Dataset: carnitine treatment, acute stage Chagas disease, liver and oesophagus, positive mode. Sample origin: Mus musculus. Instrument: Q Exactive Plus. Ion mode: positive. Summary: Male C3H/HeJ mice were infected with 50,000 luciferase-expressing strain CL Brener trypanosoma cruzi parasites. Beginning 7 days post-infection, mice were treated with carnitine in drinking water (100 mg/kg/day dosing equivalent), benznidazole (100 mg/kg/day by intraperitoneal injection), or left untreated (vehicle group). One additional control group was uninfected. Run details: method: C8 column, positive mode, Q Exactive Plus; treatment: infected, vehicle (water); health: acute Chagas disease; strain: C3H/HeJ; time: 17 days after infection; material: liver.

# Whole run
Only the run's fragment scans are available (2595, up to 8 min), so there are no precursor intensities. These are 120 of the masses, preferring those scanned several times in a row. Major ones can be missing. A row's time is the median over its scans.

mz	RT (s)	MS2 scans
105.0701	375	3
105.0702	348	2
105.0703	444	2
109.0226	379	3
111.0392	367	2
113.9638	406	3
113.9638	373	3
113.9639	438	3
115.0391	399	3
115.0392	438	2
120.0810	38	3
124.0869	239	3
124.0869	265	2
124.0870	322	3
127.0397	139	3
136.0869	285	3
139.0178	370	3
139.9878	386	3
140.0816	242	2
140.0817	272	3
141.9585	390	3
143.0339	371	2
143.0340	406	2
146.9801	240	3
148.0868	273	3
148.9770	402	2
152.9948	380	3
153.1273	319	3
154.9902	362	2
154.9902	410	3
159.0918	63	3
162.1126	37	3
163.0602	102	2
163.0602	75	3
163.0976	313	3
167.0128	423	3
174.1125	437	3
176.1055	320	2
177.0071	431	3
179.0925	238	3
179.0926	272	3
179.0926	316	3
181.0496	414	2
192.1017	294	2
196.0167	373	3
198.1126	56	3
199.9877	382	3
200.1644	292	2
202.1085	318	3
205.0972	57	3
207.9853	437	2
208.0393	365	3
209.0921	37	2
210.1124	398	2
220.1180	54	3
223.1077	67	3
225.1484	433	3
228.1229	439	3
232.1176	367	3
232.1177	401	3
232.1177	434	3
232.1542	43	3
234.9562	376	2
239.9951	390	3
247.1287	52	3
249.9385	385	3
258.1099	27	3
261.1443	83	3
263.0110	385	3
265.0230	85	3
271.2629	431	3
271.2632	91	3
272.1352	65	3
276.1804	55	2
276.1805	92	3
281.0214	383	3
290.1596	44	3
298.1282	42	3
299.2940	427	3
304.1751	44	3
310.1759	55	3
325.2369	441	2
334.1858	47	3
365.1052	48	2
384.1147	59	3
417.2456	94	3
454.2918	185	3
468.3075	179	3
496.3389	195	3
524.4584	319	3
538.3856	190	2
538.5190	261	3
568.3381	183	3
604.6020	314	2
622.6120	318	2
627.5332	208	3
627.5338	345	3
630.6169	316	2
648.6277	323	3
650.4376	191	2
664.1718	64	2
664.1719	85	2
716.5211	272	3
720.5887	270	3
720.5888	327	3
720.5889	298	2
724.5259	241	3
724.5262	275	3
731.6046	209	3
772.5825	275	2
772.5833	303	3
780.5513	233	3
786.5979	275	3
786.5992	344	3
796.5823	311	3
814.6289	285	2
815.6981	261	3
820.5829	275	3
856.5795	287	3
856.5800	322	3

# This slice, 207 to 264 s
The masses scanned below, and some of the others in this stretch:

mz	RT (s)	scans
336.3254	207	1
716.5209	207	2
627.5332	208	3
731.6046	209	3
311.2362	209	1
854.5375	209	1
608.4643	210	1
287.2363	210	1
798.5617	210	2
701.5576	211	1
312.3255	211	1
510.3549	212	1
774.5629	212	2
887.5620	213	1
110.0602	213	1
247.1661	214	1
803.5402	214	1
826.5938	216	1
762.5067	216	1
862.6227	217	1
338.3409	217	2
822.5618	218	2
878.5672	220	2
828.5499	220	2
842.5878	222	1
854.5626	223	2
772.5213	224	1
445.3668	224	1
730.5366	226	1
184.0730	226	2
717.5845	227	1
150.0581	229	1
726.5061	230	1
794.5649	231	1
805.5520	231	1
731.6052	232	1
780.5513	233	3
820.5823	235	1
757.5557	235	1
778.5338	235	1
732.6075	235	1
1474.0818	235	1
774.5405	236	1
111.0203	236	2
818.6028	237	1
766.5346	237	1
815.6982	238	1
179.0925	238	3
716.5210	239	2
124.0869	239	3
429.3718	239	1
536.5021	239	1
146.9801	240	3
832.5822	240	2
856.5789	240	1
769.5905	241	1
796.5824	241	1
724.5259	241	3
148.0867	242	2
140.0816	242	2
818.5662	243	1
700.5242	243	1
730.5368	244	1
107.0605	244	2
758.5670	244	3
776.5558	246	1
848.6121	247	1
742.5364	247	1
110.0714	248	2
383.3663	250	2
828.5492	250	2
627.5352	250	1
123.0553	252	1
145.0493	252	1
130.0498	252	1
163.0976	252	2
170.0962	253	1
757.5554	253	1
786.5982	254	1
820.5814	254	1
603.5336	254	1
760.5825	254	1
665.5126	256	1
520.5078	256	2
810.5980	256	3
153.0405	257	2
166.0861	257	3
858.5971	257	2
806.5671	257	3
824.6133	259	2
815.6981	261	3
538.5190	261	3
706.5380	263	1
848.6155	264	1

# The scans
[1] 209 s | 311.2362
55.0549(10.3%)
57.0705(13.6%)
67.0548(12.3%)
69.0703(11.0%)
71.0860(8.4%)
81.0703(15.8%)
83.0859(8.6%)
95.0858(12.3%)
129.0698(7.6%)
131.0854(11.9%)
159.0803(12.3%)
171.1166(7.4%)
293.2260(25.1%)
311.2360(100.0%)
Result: Best ion formula, uncertain: C22H31O+. Confidence 0.89.
Peaks: 55.0549: C4H7+; 57.0705: C4H9+; 67.0548: C5H7+; 69.0703: C5H9+; 71.0860: C5H11+; 81.0703: C6H9+; 83.0859: C6H11+; 95.0858: C7H11+; 129.0698: C10H9+; 131.0854: C10H11+; 159.0803: C11H11O+; 171.1166: C13H15+; 293.2260: C22H29+ (loss of H2O); 311.2360: precursor

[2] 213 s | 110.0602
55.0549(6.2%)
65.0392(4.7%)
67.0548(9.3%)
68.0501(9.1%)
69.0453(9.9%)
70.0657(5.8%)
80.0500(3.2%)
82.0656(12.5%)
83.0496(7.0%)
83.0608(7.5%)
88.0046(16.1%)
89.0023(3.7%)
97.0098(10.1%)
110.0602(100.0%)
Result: Best ion formula, uncertain: C6H8NO+. Confidence 0.82.
Peaks: 55.0549: C4H7+ (loss of C2HNO); 65.0392: C5H5+ (loss of CH3NO); 67.0548: C5H7+ (loss of HNCO); 68.0501: C4H6N+ (loss of C2H2O); 80.0500: C5H6N+ (loss of CH2O); 82.0656: C5H8N+ (loss of CO); 83.0496: C5H7O+ (loss of HCN); 110.0602: precursor

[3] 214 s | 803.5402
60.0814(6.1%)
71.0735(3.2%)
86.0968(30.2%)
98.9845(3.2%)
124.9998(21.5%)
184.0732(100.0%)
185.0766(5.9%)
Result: Likely the lipid PC 38:8 (C46H76NO8P, [M+H]+). The selected precursor is its M+1 isotope peak. Confidence 0.73.

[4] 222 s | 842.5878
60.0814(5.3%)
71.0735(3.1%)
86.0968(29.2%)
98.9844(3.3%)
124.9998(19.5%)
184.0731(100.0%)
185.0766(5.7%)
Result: A weak lead: PC 38:4;O2, C46H84NO10P, [M+H]+. Confidence 0.69.
Peaks: 60.0814: C3H10N+; 86.0968: C5H12N+; 124.9998: C2H6O4P+; 184.0731: C5H15NO4P+

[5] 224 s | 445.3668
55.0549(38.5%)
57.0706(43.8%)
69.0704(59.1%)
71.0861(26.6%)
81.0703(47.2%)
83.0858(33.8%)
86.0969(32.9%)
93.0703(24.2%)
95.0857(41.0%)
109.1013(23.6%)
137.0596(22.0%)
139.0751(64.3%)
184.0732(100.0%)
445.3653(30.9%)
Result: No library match. No confident formula. Low-mass fragments fit 109.1013 C8H13+, 95.0857 C7H11+, 93.0703 C7H9+, 86.0969 C5H12N+, 83.0858 C6H11+, 81.0703 C6H9+, 71.0861 C5H11+, 69.0704 C5H9+, 57.0706 C4H9+, 55.0549 C4H7+.

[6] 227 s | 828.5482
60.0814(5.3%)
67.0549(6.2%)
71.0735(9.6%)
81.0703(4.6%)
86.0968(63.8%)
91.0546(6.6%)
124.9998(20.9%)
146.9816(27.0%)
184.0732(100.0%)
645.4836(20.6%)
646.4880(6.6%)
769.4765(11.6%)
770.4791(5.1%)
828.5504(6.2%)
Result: Best ion formula, uncertain: C46H80NNaO8P+. Confidence 0.85.
Peaks: 60.0814: C3H10N+; 67.0549: C5H7+; 81.0703: C6H9+; 86.0968: C5H12N+; 91.0546: C7H7+; 146.9816: C2H5NaO4P+; 769.4765: C43H71NaO8P+ (loss of C3H9N); 828.5504: precursor

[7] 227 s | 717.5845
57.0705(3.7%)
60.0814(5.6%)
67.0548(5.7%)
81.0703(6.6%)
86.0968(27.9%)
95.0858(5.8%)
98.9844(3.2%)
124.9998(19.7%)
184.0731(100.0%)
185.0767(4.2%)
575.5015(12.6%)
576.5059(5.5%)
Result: A weak lead: SM 35:1;O2, C40H82N2O6P, [M]+. Confidence 0.53.
Peaks: 60.0814: C3H10N+; 67.0548: C5H7+; 81.0703: C6H9+; 86.0968: C5H12N+; 95.0858: C7H11+; 124.9998: C2H6O4P+; 184.0731: C5H15NO4P+

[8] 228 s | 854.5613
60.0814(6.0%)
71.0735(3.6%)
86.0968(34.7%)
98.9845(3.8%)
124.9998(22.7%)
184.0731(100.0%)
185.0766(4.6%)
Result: Best ion formula, uncertain: C48H82NNaO8P+. Another ion of the same compound would help confirm this. Confidence 0.58.
Peaks: 60.0814: C3H10N+; 86.0968: C5H12N+

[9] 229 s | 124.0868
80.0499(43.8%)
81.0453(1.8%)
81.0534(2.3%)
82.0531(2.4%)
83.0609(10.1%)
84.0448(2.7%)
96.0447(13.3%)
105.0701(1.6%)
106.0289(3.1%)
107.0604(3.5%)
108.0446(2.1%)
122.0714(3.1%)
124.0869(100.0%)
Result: Ion C6H10N3+, likely [M+H]+ of C6H9N3; structure open. Confidence 0.87.
Peaks: 80.0499: C5H6N+ (loss of CH4N2); 81.0453: C4H5N2+ (loss of C2H5N); 83.0609: C4H7N2+ (loss of C2H3N); 107.0604: C6H7N2+ (loss of NH3); 124.0869: precursor
Possible structures for C6H9N3 [M+H]+ (probability): 2-amino-4,6-dimethylpyrimidine, Cc1cc(C)nc(N)n1, p=30%; 2,5-dimethylpyrimidin-4-amine, Cc1ncc(C)c(N)n1, p=6%; benzene-1,3,5-triamine, Nc1cc(N)cc(N)c1, p=4%; other, p=60%

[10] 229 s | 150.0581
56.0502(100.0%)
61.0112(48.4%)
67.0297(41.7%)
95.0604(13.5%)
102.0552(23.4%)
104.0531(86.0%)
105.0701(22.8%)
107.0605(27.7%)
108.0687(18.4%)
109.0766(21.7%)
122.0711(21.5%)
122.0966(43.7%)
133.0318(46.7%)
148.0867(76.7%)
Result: Likely Methionine, CSCCC(N)C(=O)O (C5H11NO2S, [M+H]+). Confidence 0.78. Class: Carboxylic acids and derivatives.
Peaks: 56.0502: C3H6N+ (loss of C2H6O2S); 61.0112: C2H5S+ (loss of C3H7NO2); 102.0552: C4H8NO2+ (loss of CH4S); 104.0531: C4H10NS+ (loss of CH2O2); 133.0318: C5H9O2S+ (loss of NH3)
Possible structures for C5H11NO2S [M+H]+ (probability): Methionine, CSCCC(N)C(=O)O, p=78%; other, p=22%

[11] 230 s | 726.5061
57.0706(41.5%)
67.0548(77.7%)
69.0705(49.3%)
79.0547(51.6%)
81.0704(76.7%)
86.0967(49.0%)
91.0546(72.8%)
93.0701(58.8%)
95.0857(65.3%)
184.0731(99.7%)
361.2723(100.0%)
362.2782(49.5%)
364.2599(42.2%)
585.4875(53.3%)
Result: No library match. No confident formula. Losses from the precursor: C2H8NO4P to 585.4875. Low-mass fragments fit 95.0857 C7H11+, 93.0701 C7H9+, 91.0546 C7H7+, 86.0967 C5H12N+, 81.0704 C6H9+, 79.0547 C6H7+, 69.0705 C5H9+, 67.0548 C5H7+, 57.0706 C4H9+. Often a marker: 91.0546 (benzyl or tropylium); isomers are possible.

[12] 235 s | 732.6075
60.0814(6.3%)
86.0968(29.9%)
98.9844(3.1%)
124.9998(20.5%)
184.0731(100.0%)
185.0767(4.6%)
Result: Best ion formula, uncertain: C41H84N2O6P+. The selected precursor is its M+1 isotope peak. Confidence 0.88.

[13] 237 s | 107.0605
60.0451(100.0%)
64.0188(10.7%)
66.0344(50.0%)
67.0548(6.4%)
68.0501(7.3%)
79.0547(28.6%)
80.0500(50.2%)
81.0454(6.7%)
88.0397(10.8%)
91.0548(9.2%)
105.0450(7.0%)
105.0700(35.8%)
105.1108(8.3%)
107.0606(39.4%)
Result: Appears at about the same time as scan 9, and together they fit one molecule, C6H9N3, as [M+H]+ there and [M+H-NH3]+ here. So this ion is probably C6H7N2+.

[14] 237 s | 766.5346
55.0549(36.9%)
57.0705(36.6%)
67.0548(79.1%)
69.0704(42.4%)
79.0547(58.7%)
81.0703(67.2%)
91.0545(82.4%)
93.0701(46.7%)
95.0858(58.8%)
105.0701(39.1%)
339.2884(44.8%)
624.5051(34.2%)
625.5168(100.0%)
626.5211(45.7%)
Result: Composition C43H77NO8P+; not identified further. Confidence 0.99.
Peaks: 55.0549: C4H7+; 57.0705: C4H9+; 67.0548: C5H7+; 69.0704: C5H9+; 79.0547: C6H7+; 81.0703: C6H9+; 91.0545: C7H7+; 93.0701: C7H9+; 95.0858: C7H11+; 105.0701: C8H9+; 339.2884: C21H39O3+

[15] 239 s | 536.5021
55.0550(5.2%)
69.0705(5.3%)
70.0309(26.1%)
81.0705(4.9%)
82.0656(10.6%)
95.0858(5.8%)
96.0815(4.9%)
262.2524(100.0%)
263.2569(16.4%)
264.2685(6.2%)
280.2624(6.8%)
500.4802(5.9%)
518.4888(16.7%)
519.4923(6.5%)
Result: Ion C34H66NO3+, likely [M+H]+ of C34H65NO3; structure open. Confidence 0.98.
Peaks: 55.0550: C4H7+; 69.0705: C5H9+; 81.0705: C6H9+; 82.0656: C5H8N+; 95.0858: C7H11+; 96.0815: C6H10N+; 262.2524: C18H32N+; 264.2685: C18H34N+

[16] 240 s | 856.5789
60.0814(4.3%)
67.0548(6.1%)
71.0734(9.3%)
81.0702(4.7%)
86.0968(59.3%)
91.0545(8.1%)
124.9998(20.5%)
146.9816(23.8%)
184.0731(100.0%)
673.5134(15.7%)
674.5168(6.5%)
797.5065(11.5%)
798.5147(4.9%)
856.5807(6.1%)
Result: Best ion formula, uncertain: C48H84NNaO8P+. Another ion of the same compound would help confirm this. Confidence 0.82.
Peaks: 60.0814: C3H10N+; 67.0548: C5H7+; 81.0702: C6H9+; 86.0968: C5H12N+; 91.0545: C7H7+; 146.9816: C2H5NaO4P+; 856.5807: precursor

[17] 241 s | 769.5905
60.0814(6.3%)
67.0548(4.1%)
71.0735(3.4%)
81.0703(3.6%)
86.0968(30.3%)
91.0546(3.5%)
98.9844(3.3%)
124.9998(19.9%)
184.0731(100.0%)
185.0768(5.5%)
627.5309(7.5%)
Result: Likely the lipid PC O-36:4 (C44H82NO7P, [M+H]+). The selected precursor is its M+1 isotope peak. Confidence 0.72.

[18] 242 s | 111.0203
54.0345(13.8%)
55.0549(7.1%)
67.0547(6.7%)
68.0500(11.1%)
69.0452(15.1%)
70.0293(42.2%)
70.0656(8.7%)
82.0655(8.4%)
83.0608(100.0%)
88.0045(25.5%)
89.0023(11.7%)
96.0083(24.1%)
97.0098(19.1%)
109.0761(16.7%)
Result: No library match. No confident formula. Low-mass fragments fit 96.0083 C4H2NO2+.

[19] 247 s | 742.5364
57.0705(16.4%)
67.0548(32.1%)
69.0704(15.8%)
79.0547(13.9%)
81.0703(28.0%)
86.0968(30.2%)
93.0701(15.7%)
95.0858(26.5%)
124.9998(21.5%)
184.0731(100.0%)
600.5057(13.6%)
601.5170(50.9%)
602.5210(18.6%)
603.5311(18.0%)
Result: Composition C41H77NO8P+; not identified further. This scan alone may not settle the call. Confidence 0.97.
Peaks: 57.0705: C4H9+; 67.0548: C5H7+; 69.0704: C5H9+; 79.0547: C6H7+; 81.0703: C6H9+; 86.0968: C5H12N+; 93.0701: C7H9+; 95.0858: C7H11+; 124.9998: C2H6O4P+; 184.0731: C5H15NO4P+

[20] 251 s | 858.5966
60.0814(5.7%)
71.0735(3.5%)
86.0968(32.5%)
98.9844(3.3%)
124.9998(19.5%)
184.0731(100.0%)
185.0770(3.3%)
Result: phosphatidylcholine; PC 42:8; C50H84NO8P; [M+H]+.
Peaks: 60.0814: C3H10N+; 86.0968: C5H12N+; 124.9998: C2H6O4P+; 184.0731: C5H15NO4P+

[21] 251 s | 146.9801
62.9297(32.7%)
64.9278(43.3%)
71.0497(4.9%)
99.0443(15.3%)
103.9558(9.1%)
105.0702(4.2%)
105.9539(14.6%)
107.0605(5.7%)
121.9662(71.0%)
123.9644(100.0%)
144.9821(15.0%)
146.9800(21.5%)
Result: Likely inorganic or metal-containing ion. Confidence 0.80.

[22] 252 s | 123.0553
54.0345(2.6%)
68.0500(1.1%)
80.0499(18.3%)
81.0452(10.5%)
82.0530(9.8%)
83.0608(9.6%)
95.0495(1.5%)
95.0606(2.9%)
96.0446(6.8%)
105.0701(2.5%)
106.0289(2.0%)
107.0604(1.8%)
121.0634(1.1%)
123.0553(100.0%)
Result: Likely Nicotinamide, NC(=O)c1cccnc1 (C6H6N2O, [M+H]+). Confidence 0.85. Class: Pyridines and derivatives.
Peaks: 54.0345: C3H4N+ (loss of C3H3NO); 68.0500: C4H6N+ (loss of C2HNO); 80.0499: C5H6N+ (loss of HNCO); 81.0452: C4H5N2+ (loss of C2H2O); 95.0606: C5H7N2+ (loss of CO); 96.0446: C5H6NO+ (loss of HCN); 106.0289: C6H4NO+ (loss of NH3); 123.0553: precursor
Possible structures for C6H6N2O [M+H]+ (probability): Nicotinamide, NC(=O)c1cccnc1, p=85%; other, p=15%

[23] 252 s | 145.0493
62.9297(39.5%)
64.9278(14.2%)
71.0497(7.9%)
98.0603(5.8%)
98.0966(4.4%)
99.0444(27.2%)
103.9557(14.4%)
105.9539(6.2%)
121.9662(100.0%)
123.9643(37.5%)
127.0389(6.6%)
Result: Composition C6H9O4+; not identified further. Much of the strong signal is not assigned to this ion.

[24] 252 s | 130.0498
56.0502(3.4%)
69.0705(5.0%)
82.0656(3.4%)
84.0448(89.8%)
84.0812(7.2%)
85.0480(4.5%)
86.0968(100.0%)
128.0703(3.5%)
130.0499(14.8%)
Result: Composition C5H8NO3+; not identified further.

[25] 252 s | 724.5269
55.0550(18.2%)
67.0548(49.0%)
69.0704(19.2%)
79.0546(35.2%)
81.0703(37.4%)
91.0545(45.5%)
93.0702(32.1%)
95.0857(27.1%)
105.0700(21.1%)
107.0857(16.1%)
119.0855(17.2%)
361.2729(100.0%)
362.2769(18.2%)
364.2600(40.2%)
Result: Composition C41H75NO7P+; not identified further. Confidence 1.00. Class: Glycerophospholipids.
Peaks: 55.0550: C4H7+; 67.0548: C5H7+; 69.0704: C5H9+; 79.0546: C6H7+; 81.0703: C6H9+; 91.0545: C7H7+; 93.0702: C7H9+; 95.0857: C7H11+; 105.0700: C8H9+; 107.0857: C8H11+; 119.0855: C9H11+; 361.2729: C23H37O3+; 364.2600: C18H39NO4P+

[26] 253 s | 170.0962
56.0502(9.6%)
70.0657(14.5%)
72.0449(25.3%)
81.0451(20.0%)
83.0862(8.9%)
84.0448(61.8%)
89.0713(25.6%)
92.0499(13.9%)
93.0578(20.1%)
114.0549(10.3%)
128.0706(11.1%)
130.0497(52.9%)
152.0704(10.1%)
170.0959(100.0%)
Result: Composition C12H12N+; not identified further. Much of the strong signal is not assigned to this ion.

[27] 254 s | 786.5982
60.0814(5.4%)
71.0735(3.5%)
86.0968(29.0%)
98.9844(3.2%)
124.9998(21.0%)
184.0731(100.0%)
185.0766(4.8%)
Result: PC 36:2, C44H84NO8P, [M+H]+; phosphatidylcholine by its class-specific fragments.
Peaks: 60.0814: C3H10N+; 86.0968: C5H12N+; 124.9998: C2H6O4P+; 184.0731: C5H15NO4P+

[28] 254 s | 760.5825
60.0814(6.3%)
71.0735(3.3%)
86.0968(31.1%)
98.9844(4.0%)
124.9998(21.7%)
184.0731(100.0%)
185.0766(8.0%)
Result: PC 34:1, C42H82NO8P, [M+H]+; phosphatidylcholine by its class-specific fragments.
Peaks: 60.0814: C3H10N+; 86.0968: C5H12N+; 98.9844: H4O4P+; 124.9998: C2H6O4P+; 184.0731: C5H15NO4P+

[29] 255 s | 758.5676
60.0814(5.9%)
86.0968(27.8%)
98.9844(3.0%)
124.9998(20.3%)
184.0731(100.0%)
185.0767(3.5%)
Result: Level 3: PC 34:2 | C42H80NO8P | [M+H]+.
Peaks: 60.0814: C3H10N+; 86.0968: C5H12N+; 124.9998: C2H6O4P+; 184.0731: C5H15NO4P+

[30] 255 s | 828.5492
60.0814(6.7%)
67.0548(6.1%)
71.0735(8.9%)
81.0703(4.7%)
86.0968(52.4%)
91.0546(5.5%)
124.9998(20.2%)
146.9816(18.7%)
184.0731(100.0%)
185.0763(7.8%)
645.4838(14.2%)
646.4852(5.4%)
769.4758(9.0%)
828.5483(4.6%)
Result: Best ion formula, uncertain: C46H80NNaO8P+. Confidence 0.85.
Peaks: 60.0814: C3H10N+; 67.0548: C5H7+; 81.0703: C6H9+; 86.0968: C5H12N+; 91.0546: C7H7+; 146.9816: C2H5NaO4P+; 769.4758: C43H71NaO8P+ (loss of C3H9N); 828.5483: precursor

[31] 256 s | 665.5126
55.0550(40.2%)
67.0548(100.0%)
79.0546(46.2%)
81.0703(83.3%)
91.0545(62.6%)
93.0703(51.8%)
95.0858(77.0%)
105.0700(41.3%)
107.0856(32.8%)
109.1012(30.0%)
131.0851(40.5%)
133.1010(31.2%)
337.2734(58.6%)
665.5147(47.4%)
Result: Ion C43H69O5+, likely [M+H]+ of C43H68O5; structure open. Confidence 0.80. Class: Glycerolipids.
Peaks: 55.0550: C4H7+; 67.0548: C5H7+; 79.0546: C6H7+; 81.0703: C6H9+; 91.0545: C7H7+; 93.0703: C7H9+; 95.0858: C7H11+; 105.0700: C8H9+; 107.0856: C8H11+; 109.1012: C8H13+; 131.0851: C10H11+; 133.1010: C10H13+; 337.2734: C21H37O3+; 665.5147: precursor

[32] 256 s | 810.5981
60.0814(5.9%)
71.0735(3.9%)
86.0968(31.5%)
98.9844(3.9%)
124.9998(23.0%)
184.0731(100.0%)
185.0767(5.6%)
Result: [M+H]+ of PC 38:4, C46H84NO8P (rule-based lipid annotation).
Peaks: 60.0814: C3H10N+; 86.0968: C5H12N+; 124.9998: C2H6O4P+; 184.0731: C5H15NO4P+

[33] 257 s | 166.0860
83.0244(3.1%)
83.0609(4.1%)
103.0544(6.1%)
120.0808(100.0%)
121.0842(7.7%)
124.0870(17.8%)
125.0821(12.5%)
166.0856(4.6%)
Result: Likely Phenylalanine, NC(Cc1ccccc1)C(=O)O (C9H11NO2, [M+H]+). Confidence 0.89. Class: Carboxylic acids and derivatives.
Peaks: 103.0544: C8H7+ (loss of CH5NO2); 120.0808: C8H10N+ phenylalanine immonium; 166.0856: precursor
Possible structures for C9H11NO2 [M+H]+ (probability): Phenylalanine, NC(Cc1ccccc1)C(=O)O, p=89%; other, p=11%

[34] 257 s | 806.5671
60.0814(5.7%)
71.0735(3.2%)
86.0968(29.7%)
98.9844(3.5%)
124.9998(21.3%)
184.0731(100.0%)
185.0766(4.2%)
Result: Lipid: PC 38:6 (C46H80NO8P, [M+H]+). Sum composition; the individual chains are not resolved.
Peaks: 60.0814: C3H10N+; 86.0968: C5H12N+; 124.9998: C2H6O4P+; 184.0731: C5H15NO4P+

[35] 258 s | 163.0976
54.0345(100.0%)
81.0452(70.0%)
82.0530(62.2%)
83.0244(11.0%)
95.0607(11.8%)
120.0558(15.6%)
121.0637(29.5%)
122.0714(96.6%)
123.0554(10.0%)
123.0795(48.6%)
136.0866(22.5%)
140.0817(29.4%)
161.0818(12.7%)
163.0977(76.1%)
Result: Composition C8H11N4+; not identified further. Confidence 1.00.
Peaks: 54.0345: C3H4N+; 81.0452: C4H5N2+ (loss of C4H6N2); 95.0607: C5H7N2+ (loss of C3H4N2); 120.0558: C6H6N3+ (loss of C2H5N); 121.0637: C6H7N3+•; 122.0714: C6H8N3+ (loss of C2H3N); 123.0795: C6H9N3+•; 136.0866: C7H10N3+ (loss of HCN); 163.0977: precursor

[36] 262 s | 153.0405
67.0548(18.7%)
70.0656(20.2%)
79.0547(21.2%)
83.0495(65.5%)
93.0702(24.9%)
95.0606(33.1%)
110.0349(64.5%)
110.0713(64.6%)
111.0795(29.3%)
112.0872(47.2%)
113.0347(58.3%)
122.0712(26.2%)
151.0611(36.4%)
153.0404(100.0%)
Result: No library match. No confident formula. Losses from the precursor: HNCO to 110.0349. Low-mass fragments fit 110.0349 C4H4N3O+, 83.0495 C5H7O+.

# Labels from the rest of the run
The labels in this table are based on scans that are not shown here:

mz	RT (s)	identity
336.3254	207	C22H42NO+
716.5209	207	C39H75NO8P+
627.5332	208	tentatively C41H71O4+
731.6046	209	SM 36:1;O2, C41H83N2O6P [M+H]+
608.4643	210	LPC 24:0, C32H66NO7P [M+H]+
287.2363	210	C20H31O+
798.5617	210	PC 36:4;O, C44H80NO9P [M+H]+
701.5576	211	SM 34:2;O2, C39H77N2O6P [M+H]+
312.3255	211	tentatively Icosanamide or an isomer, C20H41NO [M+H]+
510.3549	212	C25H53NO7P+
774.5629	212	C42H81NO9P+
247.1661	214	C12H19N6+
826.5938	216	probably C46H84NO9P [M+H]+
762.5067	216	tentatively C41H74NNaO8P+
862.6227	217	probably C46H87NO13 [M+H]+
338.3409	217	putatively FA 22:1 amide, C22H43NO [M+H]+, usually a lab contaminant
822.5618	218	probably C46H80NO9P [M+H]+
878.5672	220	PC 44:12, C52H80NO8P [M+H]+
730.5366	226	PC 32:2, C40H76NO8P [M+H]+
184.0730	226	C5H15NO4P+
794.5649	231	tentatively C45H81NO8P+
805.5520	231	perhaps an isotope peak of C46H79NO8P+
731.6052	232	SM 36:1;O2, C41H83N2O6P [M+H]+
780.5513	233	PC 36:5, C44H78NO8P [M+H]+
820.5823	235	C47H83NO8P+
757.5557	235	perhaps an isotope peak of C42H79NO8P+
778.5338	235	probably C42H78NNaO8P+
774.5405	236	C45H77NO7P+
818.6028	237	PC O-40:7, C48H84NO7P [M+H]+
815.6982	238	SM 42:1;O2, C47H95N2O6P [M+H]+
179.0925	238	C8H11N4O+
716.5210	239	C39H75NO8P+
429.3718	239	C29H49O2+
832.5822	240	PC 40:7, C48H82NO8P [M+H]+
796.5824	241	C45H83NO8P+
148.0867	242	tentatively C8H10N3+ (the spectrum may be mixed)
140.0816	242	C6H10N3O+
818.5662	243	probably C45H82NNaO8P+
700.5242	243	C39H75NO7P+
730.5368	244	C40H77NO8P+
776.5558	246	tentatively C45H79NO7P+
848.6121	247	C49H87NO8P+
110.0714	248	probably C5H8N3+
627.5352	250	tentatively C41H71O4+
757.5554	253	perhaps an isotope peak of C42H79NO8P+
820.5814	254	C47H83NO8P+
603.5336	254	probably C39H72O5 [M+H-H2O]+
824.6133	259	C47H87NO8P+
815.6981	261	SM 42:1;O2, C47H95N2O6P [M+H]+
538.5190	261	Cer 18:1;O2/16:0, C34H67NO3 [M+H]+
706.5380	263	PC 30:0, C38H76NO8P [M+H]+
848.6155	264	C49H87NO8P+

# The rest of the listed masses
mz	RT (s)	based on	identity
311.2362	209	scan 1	tentatively C22H31O+
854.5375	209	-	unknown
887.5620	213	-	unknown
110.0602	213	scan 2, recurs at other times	tentatively C6H8NO+ (perhaps background, or a peak's tail)
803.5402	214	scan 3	perhaps an isotope peak of C46H77NO8P+
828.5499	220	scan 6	tentatively C46H80NNaO8P+
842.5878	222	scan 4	tentatively PC 38:4;O2, C46H84NO10P [M+H]+
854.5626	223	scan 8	tentatively C48H82NNaO8P+
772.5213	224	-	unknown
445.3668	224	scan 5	unknown
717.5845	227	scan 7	tentatively SM 35:1;O2, C40H82N2O6P [M]+
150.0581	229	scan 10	likely Methionine, C5H11NO2S [M+H]+
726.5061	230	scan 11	unknown
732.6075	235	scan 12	perhaps an isotope peak of C41H84N2O6P+
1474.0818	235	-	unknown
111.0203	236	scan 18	unknown
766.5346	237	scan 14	C43H77NO8P+
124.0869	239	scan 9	probably C6H9N3 [M+H]+
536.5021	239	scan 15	probably C34H65NO3 [M+H]+
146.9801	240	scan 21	probably an inorganic or metal-containing ion
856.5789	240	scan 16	tentatively C48H84NNaO8P+
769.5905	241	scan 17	perhaps an isotope peak of C44H83NO7P+
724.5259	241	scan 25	C41H75NO7P+
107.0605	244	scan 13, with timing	probably [M+H-NH3]+ of the molecule that gives 124.0869 (C6H9N3)
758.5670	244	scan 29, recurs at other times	PC 34:2, C42H80NO8P [M+H]+ (perhaps background, or a peak's tail)
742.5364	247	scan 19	probably C41H77NO8P+
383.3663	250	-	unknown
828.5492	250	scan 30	tentatively C46H80NNaO8P+
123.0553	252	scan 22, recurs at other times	likely Nicotinamide, C6H6N2O [M+H]+ (perhaps background, or a peak's tail)
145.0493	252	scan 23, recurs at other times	probably C6H9O4+ (the spectrum may be mixed) (perhaps background, or a peak's tail)
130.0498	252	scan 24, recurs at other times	probably C5H8NO3+ (perhaps background, or a peak's tail)
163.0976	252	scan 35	C8H11N4+
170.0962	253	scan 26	probably C12H12N+ (the spectrum may be mixed)
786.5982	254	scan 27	PC 36:2, C44H84NO8P [M+H]+
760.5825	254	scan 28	PC 34:1, C42H82NO8P [M+H]+
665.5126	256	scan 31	probably C43H68O5 [M+H]+
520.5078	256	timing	probably [M+H-H2O]+ of the molecule that gives 538.5190 (Cer 18:1;O2/16:0)
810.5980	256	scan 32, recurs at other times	PC 38:4, C46H84NO8P [M+H]+ (perhaps background, or a peak's tail)
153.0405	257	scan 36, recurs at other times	unknown (perhaps background, or a peak's tail)
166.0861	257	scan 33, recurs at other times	likely Phenylalanine, C9H11NO2 [M+H]+ (perhaps background, or a peak's tail)
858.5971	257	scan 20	PC 42:8, C50H84NO8P [M+H]+
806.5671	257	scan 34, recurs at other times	PC 38:6, C46H80NO8P [M+H]+ (perhaps background, or a peak's tail)

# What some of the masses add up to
- At 239 s, 2 masses probably come from one molecule, C6H9N3: 124.0869 [M+H]+ and 107.0605 [M+H-NH3]+.
- At 261 s, 2 masses probably come from one molecule, Cer 18:1;O2/16:0 (C34H67NO3): 538.5190 [M+H]+ and 520.5078 [M+H-H2O]+.